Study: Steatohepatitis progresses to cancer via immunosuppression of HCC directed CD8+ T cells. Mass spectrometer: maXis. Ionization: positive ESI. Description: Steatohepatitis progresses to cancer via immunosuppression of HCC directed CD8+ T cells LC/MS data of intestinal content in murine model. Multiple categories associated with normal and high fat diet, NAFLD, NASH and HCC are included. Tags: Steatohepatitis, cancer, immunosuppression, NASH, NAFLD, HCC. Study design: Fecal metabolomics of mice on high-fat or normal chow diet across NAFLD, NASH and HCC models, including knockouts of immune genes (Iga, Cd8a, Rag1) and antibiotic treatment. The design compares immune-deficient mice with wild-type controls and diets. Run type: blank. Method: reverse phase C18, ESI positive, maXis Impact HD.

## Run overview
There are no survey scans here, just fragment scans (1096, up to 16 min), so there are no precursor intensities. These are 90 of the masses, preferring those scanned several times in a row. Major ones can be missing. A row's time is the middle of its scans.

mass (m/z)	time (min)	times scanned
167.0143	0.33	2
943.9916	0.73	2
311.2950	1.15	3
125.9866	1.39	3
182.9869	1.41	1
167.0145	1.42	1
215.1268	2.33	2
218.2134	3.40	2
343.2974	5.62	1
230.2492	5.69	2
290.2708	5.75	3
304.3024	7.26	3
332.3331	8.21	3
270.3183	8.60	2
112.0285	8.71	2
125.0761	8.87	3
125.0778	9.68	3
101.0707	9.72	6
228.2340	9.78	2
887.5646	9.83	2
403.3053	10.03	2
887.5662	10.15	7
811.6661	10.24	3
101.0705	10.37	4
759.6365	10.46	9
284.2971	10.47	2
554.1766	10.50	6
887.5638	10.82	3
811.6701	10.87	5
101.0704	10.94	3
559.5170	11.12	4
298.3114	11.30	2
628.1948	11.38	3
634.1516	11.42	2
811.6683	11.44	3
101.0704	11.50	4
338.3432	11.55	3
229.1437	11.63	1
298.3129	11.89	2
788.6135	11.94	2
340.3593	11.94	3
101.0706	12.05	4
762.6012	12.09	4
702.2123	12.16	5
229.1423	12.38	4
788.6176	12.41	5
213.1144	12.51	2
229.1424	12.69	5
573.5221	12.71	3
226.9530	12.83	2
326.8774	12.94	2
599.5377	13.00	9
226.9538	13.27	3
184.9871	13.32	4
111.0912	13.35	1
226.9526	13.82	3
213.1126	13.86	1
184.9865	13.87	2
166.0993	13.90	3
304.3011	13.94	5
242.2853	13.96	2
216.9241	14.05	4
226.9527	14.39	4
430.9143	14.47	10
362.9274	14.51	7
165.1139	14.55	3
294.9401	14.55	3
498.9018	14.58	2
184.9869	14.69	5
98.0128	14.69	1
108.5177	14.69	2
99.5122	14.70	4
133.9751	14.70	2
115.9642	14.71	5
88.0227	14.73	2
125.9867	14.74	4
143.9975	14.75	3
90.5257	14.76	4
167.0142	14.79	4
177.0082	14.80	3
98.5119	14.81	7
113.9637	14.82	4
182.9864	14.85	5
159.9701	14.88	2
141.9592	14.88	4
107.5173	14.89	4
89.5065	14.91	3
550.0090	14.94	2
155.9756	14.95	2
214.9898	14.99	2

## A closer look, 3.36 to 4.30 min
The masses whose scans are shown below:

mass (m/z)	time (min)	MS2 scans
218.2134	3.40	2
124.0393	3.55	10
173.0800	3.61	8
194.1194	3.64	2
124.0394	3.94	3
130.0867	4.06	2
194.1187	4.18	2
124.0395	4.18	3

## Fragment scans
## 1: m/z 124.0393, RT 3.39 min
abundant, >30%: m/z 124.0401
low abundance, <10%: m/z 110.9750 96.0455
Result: Ion formula C6H6NO2+; adduct and structure open. A better scan would help confirm this.

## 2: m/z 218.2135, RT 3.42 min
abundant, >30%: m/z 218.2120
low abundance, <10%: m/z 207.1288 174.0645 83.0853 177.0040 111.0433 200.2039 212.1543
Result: Ion formula probably C12H28NO2+. A better scan would help confirm this.

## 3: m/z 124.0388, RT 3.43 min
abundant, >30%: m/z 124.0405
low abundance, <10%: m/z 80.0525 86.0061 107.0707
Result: Ion formula C6H6NO2+; adduct and structure open. A better scan would help confirm this.

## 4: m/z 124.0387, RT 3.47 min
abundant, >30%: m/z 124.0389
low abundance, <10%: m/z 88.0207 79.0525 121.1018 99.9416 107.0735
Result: Ion formula C6H6NO2+; adduct and structure open. A better scan would help confirm this.

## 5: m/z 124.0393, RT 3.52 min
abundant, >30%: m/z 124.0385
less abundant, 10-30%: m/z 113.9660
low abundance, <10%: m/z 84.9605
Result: Ion formula C6H6NO2+; adduct and structure open. A better scan would help confirm this.

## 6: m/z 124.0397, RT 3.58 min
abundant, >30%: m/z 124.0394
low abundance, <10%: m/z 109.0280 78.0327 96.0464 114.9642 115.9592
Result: Likely formula C6H5NO2 ([M+H]+, ion C6H6NO2+).

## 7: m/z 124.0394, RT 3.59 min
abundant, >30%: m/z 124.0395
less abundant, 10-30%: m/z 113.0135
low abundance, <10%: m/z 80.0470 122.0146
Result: Ion formula C6H6NO2+; adduct and structure open. A better scan would help confirm this.

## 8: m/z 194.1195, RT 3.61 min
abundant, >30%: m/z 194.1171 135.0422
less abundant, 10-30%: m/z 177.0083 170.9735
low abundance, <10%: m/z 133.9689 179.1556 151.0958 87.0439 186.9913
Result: Ion formula probably C11H16NO2+. A better scan would help confirm this.

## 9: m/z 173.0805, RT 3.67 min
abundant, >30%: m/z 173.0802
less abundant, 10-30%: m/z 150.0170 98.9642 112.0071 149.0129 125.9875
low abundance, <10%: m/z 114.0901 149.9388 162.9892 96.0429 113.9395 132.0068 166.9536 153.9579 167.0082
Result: Ion formula probably C8H13O4+. This spectrum alone may not be enough to confirm it.

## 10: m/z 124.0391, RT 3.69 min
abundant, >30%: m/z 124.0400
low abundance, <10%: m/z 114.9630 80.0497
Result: Ion formula probably C6H6NO2+. A better scan would help confirm this.

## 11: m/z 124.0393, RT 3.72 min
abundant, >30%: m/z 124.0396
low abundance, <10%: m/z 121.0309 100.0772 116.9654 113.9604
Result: Ion formula C6H6NO2+; adduct and structure open. A better scan would help confirm this.

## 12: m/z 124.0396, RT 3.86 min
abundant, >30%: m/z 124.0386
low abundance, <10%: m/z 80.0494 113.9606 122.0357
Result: Ion formula probably C6H6NO2+.

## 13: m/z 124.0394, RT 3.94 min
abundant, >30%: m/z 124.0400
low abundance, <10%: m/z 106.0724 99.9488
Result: Ion formula probably C6H6NO2+. A better scan would help confirm this.

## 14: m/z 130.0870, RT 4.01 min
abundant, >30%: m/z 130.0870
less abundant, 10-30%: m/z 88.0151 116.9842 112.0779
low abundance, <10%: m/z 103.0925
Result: Ion formula probably C6H12NO2+.

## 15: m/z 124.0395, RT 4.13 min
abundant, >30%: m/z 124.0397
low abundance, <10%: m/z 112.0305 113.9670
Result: Ion formula C6H6NO2+; adduct and structure open. A better scan would help confirm this.

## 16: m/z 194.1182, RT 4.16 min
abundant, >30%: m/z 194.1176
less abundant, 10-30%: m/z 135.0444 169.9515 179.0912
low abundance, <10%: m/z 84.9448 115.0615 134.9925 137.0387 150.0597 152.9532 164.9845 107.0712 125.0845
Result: Ion formula C11H16NO2+; adduct and structure open. A better scan would help confirm this.

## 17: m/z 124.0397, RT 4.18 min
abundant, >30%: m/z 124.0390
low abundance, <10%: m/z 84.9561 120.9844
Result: Ion formula C6H6NO2+; adduct and structure open. A better scan would help confirm this.

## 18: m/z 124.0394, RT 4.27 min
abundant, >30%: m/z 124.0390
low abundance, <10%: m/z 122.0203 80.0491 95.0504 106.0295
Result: Likely formula C6H5NO2 ([M+H]+, ion C6H6NO2+).

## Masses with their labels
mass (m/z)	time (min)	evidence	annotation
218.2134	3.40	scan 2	tentatively C12H28NO2+
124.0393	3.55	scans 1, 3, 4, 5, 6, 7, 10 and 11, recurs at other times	probably C6H5NO2 [M+H]+ (perhaps background, or a peak's tail)
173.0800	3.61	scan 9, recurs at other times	tentatively C8H13O4+ (perhaps background, or a peak's tail)
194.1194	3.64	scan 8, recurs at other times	tentatively C11H16NO2+ (perhaps background, or a peak's tail)
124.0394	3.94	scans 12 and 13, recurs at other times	tentatively C6H6NO2+ (perhaps background, or a peak's tail)
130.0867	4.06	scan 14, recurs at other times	tentatively C6H12NO2+ (perhaps background, or a peak's tail)
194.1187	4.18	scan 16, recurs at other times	probably C11H16NO2+ (perhaps background, or a peak's tail)
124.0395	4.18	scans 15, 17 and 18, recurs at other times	probably C6H5NO2 [M+H]+ (perhaps background, or a peak's tail)